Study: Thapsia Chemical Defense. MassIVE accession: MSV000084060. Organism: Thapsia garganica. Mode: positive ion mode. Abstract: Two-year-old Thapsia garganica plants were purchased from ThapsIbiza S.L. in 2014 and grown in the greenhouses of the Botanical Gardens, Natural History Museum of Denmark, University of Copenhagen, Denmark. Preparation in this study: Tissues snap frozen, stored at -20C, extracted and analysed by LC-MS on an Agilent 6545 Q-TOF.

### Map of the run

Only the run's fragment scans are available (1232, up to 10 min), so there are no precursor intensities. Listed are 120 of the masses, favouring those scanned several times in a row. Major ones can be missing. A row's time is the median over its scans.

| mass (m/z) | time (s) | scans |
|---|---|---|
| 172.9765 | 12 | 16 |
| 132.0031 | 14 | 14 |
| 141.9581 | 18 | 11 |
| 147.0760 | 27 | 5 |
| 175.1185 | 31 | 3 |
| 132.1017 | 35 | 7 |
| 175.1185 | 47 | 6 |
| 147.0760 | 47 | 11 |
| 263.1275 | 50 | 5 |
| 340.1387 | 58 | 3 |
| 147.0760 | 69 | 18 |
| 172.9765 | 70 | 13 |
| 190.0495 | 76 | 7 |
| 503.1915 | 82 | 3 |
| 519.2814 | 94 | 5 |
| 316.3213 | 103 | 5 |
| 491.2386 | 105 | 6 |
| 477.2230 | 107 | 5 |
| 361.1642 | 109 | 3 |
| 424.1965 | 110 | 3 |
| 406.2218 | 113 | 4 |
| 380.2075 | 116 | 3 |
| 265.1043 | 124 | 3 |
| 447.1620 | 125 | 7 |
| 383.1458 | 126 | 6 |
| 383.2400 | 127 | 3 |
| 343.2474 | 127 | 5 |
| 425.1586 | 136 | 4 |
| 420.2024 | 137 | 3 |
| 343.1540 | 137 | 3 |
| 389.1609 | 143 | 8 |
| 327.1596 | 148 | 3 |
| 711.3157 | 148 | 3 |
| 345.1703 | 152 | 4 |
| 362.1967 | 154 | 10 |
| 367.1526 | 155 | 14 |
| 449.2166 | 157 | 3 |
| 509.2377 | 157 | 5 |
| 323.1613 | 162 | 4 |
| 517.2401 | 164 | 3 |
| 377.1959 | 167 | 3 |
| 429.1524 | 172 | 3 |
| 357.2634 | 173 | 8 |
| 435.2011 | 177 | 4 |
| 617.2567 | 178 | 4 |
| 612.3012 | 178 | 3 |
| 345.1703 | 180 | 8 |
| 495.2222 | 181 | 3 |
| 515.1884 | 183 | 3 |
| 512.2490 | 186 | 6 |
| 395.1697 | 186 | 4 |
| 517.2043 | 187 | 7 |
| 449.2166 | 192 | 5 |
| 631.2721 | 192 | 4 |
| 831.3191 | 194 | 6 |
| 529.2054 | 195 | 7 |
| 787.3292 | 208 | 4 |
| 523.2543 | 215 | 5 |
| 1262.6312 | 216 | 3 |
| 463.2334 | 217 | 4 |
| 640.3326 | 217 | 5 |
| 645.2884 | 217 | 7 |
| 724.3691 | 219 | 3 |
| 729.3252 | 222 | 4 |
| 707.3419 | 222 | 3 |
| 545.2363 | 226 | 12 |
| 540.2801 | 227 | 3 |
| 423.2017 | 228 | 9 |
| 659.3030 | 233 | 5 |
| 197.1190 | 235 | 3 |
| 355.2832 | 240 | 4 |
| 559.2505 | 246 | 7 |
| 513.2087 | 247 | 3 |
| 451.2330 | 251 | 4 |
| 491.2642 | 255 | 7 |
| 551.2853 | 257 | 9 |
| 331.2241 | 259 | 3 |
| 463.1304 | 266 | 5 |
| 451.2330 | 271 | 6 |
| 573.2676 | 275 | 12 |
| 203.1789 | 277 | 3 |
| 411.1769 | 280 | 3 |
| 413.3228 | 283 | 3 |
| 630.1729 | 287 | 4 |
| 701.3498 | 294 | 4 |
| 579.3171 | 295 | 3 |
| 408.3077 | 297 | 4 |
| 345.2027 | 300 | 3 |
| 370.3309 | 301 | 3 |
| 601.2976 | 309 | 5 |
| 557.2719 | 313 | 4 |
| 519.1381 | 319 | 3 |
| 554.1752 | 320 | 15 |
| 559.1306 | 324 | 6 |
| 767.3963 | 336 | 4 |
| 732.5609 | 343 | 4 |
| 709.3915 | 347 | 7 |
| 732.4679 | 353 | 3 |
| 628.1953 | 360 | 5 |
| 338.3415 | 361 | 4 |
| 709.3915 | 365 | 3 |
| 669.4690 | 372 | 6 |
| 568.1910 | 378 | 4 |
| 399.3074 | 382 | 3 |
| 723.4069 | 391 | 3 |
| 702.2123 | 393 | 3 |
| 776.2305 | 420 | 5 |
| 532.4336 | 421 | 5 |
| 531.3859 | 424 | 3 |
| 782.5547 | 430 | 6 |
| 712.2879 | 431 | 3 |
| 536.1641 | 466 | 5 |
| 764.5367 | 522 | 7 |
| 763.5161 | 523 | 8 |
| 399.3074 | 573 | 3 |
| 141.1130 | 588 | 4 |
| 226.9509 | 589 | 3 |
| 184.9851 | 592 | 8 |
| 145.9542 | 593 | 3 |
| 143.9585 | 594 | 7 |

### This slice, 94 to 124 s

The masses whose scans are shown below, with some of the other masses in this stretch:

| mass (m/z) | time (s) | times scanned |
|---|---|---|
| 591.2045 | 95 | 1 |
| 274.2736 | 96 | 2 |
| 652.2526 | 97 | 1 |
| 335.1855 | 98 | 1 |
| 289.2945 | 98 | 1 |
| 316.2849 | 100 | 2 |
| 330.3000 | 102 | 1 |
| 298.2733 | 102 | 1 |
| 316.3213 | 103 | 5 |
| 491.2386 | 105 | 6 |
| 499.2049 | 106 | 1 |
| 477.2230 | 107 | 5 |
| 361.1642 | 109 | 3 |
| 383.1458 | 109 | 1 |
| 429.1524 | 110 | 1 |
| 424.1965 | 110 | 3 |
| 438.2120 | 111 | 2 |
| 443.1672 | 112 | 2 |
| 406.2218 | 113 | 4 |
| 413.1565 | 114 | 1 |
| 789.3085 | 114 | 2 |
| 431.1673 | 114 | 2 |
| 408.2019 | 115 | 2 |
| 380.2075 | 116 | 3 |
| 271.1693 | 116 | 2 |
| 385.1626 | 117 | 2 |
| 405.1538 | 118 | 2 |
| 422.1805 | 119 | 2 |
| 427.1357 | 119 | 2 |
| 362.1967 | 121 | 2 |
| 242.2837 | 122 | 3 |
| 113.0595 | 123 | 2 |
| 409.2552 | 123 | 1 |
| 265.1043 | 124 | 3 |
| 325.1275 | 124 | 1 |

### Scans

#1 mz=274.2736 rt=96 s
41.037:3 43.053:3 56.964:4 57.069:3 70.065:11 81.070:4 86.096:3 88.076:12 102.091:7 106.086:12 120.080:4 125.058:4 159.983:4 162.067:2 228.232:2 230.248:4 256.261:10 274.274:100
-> Assigned ions: 106.086 C4H12NO2+, 88.076 C4H10NO+, 70.065 C4H8N+. Composition C16H36NO2+; not identified further. Estimated probability 1.00.

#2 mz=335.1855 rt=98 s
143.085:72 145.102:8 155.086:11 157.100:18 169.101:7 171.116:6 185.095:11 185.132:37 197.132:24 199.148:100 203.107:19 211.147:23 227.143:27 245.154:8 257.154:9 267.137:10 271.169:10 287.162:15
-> Losses from the precursor: CH2O2 + H2O to 271.169. Likely formula C19H26O5 ([M+H]+, ion C19H27O5+). Estimated probability 0.85.

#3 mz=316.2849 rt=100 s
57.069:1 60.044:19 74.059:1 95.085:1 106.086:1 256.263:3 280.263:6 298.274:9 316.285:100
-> Likely formula C18H37NO3 ([M+H]+, ion C18H38NO3+). Estimated probability 0.81.
Chance of each structure for C18H37NO3 [M+H]+: 2-(hydroxymethyl)-5-tridecylpyrrolidine-3,4-diol, CCCCCCCCCCCCCC1NC(CO)C(O)C1O: 0.10; none of these: 0.90

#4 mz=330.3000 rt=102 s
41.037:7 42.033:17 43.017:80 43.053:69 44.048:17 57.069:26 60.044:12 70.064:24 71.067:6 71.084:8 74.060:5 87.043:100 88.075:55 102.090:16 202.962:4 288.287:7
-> Likely formula C19H39NO3 ([M+H]+, ion C19H40NO3+). Estimated probability 0.94.
Chance of each structure for C19H39NO3 [M+H]+: CCCCCCCCCCCCCN(CCO)CCOC(C)=O (in silico): 0.11; none of these: 0.89

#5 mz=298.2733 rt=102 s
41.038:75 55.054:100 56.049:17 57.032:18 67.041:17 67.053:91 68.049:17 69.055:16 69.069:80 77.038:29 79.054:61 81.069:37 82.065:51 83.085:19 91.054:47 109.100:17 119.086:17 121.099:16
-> Elutes with scan 3, and together they fit one molecule, C18H37NO3, as [M+H]+ there and [M+H-H2O]+ here. That would make the ion C18H36NO2+.

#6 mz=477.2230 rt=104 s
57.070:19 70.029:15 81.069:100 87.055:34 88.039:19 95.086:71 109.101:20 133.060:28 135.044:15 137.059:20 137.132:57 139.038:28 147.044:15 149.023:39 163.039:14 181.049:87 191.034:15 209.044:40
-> Assigned ions: 181.049 C9H9O4+, 137.132 C10H17+, 95.086 C7H11+, 81.069 C6H9+. Composition C24H33N2O8+; not identified further. Estimated probability 0.93.

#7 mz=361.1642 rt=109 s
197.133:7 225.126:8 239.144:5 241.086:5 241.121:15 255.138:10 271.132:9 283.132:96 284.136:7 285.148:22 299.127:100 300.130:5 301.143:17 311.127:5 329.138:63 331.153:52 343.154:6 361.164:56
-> Fragments: 331.153 C19H23O5+, 329.138 C19H21O5+, 299.127 C18H19O4+, 283.132 C18H19O3+. Composition C20H25O6+; not identified further. Estimated probability 1.00.

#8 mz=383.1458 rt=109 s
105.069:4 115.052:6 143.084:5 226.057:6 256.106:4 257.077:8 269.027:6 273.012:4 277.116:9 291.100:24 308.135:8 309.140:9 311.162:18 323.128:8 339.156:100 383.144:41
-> Losses from the precursor: CO2 to 339.156. Ion formula probably C20H24NaO6+. Estimated probability 0.86.

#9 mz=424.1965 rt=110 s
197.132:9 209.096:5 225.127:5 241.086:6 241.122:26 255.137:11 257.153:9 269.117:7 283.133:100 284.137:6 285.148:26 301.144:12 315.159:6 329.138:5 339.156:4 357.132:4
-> Likely metal adduct ion. Estimated probability 0.78.

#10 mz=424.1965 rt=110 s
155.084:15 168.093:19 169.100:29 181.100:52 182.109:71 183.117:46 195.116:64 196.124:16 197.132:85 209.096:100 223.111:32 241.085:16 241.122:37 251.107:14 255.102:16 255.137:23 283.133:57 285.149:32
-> Probably not a sample metabolite as such: calcium adduct ion, CaC17H36O9+. Estimated probability 0.56.

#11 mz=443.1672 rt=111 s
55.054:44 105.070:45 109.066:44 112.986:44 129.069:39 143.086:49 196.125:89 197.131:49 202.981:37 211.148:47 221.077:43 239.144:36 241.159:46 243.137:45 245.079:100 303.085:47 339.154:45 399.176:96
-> Losses from the precursor: CO2 to 399.176. By mass alone: 143.086 C11H11+, 129.069 C10H9+, 109.066 C7H9O+, 105.070 C8H9+, 55.054 C4H7+. Candidate ion formulas, none certain: C19H27N2O10+ 0.14.

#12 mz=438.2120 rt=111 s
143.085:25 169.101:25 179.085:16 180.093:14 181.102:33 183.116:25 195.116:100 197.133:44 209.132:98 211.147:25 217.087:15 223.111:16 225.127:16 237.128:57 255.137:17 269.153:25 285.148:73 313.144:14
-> Likely formula C22H28O8 ([M+NH4]+, ion C22H32NO8+). Estimated probability 0.93.

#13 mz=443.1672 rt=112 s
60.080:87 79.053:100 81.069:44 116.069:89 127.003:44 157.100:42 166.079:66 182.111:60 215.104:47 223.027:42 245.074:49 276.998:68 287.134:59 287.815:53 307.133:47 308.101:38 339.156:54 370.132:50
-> Comes out with scan 12, and the two masses fit one molecule, C22H28O8, as [M+NH4]+ there and [M+Na]+ here. That would make the ion C22H28NaO8+.

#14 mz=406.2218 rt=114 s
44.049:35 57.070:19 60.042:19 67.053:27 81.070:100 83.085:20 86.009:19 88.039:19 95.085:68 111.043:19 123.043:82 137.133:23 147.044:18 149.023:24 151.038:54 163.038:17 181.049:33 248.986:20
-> Ion formula probably C22H32NO6+. Estimated probability 0.83.

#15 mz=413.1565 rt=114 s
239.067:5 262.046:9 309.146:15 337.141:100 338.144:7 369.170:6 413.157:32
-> Likely formula C21H26O7 ([M+Na]+, ion C21H26NaO7+). Estimated probability 0.93.

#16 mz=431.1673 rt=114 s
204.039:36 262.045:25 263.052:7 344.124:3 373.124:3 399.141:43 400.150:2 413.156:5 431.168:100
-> Losses from the precursor: H2O to 413.156, CH4O to 399.141. Peaks explained: 413.156 C21H26NaO7+, 399.141 C20H24NaO7+, 263.052 C11H12NaO6+. Likely formula C21H28O8 ([M+Na]+, ion C21H28NaO8+). Estimated probability 0.81.

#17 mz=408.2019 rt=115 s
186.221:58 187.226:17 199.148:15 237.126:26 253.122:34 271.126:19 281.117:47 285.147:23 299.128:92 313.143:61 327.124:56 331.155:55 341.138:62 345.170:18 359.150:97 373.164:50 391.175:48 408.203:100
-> Elutes with scan 15, and together they fit one molecule, C21H26O7, as [M+Na]+ there and [M+NH4]+ here. The ion is then C21H30NO7+.

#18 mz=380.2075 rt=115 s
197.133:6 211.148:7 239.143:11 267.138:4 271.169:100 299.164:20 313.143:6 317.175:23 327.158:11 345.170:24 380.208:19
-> Losses from the precursor: H2O + NH3 to 345.170. Likely formula C20H26O6 ([M+NH4]+, ion C20H30NO6+). Estimated probability 0.70.
Chance of each structure for C20H26O6 [M+NH4]+: C=CC1(C)CCC2C(C)(C)C3C=C(CC(=O)OC)C2(OC3=O)C1C(=O)O: 0.16; gibberellin A25, C=C1CC23CC1CCC2C1(C(=O)O)CCCC(C)(C(=O)O)C1C3C(=O)O: 0.09; C=C1CC23CC1CCC2C12CC(OC)C(O)C(C)(C(=O)O1)C2C3C(=O)O: 0.07; none of these: 0.68

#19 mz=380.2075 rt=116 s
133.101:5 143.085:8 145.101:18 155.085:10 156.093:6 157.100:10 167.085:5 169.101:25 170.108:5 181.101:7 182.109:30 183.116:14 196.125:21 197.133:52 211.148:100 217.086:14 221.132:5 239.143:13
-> Assigned product ions: 211.148 C16H19+, 197.133 C15H17+. Ion formula probably C20H30NO6+. Estimated probability 0.56.

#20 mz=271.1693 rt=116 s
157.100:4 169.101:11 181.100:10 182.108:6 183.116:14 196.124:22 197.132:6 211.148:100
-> Losses from the precursor: C2H4O2 to 211.148. Ion formula probably C18H23O2+. Estimated probability 0.66.

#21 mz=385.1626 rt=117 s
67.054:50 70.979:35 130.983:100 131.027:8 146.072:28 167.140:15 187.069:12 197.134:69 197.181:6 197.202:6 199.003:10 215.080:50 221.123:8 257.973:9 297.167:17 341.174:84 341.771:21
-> Comes out with scan 18, and the two masses fit one molecule, C20H26O6, as [M+NH4]+ there and [M+Na]+ here. The ion is then C20H26NaO6+.

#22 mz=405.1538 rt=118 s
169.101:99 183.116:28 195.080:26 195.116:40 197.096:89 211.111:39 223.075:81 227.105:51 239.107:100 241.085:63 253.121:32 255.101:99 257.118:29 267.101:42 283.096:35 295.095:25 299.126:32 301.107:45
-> Likely formula C21H24O8 ([M+H]+, ion C21H25O8+). Estimated probability 0.81.

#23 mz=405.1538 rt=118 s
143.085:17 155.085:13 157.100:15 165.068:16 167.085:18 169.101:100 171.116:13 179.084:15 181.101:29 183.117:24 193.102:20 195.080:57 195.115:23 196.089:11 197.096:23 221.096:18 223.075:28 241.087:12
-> Likely formula C21H24O8 ([M+H]+, ion C21H25O8+). Estimated probability 0.80.

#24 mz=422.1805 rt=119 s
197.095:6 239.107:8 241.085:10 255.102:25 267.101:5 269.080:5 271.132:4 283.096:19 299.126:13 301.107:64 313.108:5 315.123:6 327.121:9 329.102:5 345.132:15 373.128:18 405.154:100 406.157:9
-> Elutes with scan 22, and the two masses fit one molecule, C21H24O8, as [M+H]+ there and [M+NH4]+ here. The ion is then C21H28NO8+.

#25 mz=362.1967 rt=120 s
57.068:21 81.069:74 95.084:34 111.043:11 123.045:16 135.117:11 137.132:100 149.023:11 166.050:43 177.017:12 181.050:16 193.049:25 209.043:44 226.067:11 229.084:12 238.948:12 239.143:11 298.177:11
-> Ion formula probably C20H28NO5+. Estimated probability 0.83.
Chance of each structure for C20H24O5 [M+NH4]+: COc1c(OCC=C(C)CCC=C(C)C)c2cccc(O)c2oc1=O: 0.20; COc1c(OCC=C(C)CCC=C(C)C)c(=O)oc2c(O)cccc12: 0.12; COc1c(O)c2cccc(OCC=C(C)CCC=C(C)C)c2oc1=O: 0.08; none of these: 0.60

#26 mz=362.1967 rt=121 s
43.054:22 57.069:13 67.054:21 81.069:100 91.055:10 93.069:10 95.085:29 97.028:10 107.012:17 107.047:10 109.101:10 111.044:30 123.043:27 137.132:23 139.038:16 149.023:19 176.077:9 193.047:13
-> Peaks explained: 111.044 C6H7O2+, 81.069 C6H9+. Ion formula probably C20H28NO5+. Estimated probability 0.80.

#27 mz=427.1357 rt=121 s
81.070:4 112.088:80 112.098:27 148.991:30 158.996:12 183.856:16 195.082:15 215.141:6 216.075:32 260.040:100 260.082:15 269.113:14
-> Elutes with scan 22, and together they fit one molecule, C21H24O8, as [M+H]+ there and [M+Na]+ here. So this ion is probably C21H24NaO8+.

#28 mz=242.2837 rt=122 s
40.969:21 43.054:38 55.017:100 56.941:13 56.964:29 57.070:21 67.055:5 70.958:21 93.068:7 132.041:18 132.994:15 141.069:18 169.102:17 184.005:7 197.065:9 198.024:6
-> Ion formula probably C16H36N+. Much of the strong signal is not assigned to this ion.

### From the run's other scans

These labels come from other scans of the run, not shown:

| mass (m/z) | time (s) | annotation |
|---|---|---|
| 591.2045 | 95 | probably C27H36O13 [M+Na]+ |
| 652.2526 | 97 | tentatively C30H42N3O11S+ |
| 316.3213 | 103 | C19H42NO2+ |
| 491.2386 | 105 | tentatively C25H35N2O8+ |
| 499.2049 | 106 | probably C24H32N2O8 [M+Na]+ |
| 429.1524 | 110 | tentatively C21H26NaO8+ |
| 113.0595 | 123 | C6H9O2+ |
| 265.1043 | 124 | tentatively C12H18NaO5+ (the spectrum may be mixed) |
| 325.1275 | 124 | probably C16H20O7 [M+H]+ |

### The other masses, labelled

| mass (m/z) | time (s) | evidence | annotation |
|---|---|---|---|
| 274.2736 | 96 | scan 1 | C16H36NO2+ |
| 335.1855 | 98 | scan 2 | probably C19H26O5 [M+H]+ |
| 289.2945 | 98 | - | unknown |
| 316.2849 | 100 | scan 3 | probably C18H37NO3 [M+H]+ |
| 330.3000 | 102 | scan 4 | probably C19H39NO3 [M+H]+ |
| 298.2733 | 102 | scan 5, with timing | probably [M+H-H2O]+ of the molecule that gives 316.2849 (C18H37NO3) |
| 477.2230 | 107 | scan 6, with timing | probably [M+H]+ of the molecule that gives 499.2049 (C24H32N2O8) |
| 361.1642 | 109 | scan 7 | C20H25O6+ |
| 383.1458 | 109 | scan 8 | tentatively C20H24NaO6+ |
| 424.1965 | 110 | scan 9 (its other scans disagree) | probably a metal adduct ion |
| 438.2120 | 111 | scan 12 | probably C22H28O8 [M+NH4]+ |
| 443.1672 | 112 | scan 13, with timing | probably [M+Na]+ of the molecule that gives 438.2120 (C22H28O8) |
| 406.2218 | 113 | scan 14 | tentatively C22H32NO6+ |
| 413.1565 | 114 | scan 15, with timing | probably [M+Na]+ of the molecule that gives 408.2019 (C21H26O7) |
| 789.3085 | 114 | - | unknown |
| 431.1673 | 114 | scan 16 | probably C21H28O8 [M+Na]+ |
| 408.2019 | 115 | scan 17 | probably C21H26O7 [M+NH4]+ |
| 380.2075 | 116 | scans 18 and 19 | probably C20H26O6 [M+NH4]+ |
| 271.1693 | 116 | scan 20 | tentatively C18H23O2+ |
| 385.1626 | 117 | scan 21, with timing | probably [M+Na]+ of the molecule that gives 380.2075 (C20H26O6) |
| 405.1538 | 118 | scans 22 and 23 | probably C21H24O8 [M+H]+ |
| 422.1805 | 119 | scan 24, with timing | probably [M+NH4]+ of the molecule that gives 405.1538 (C21H24O8) |
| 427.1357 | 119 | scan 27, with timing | probably [M+Na]+ of the molecule that gives 405.1538 (C21H24O8) |
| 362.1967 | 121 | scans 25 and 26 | tentatively C20H28NO5+ |
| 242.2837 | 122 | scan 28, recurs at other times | tentatively C16H36N+ (the spectrum may be mixed) (perhaps background, or a peak's tail) |
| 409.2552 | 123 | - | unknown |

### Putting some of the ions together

- At 100 s, 2 masses probably come from one molecule, C18H37NO3: 316.2849 [M+H]+ and 298.2733 [M+H-H2O]+.
- At 106 s, 2 masses probably come from one molecule, C24H32N2O8: 499.2049 [M+Na]+ and 477.2230 [M+H]+.
- At 111 s, 2 masses probably come from one molecule, C22H28O8: 438.2120 [M+NH4]+ and 443.1672 [M+Na]+.
- At 115 s, 2 masses probably come from one molecule, C21H26O7: 408.2019 [M+NH4]+ and 413.1565 [M+Na]+.
- At 116 s, 2 masses probably come from one molecule, C20H26O6: 380.2075 [M+NH4]+ and 385.1626 [M+Na]+.
- At 118 s, 3 masses probably come from one molecule, C21H24O8: 405.1538 [M+H]+, 427.1357 [M+Na]+ and 422.1805 [M+NH4]+.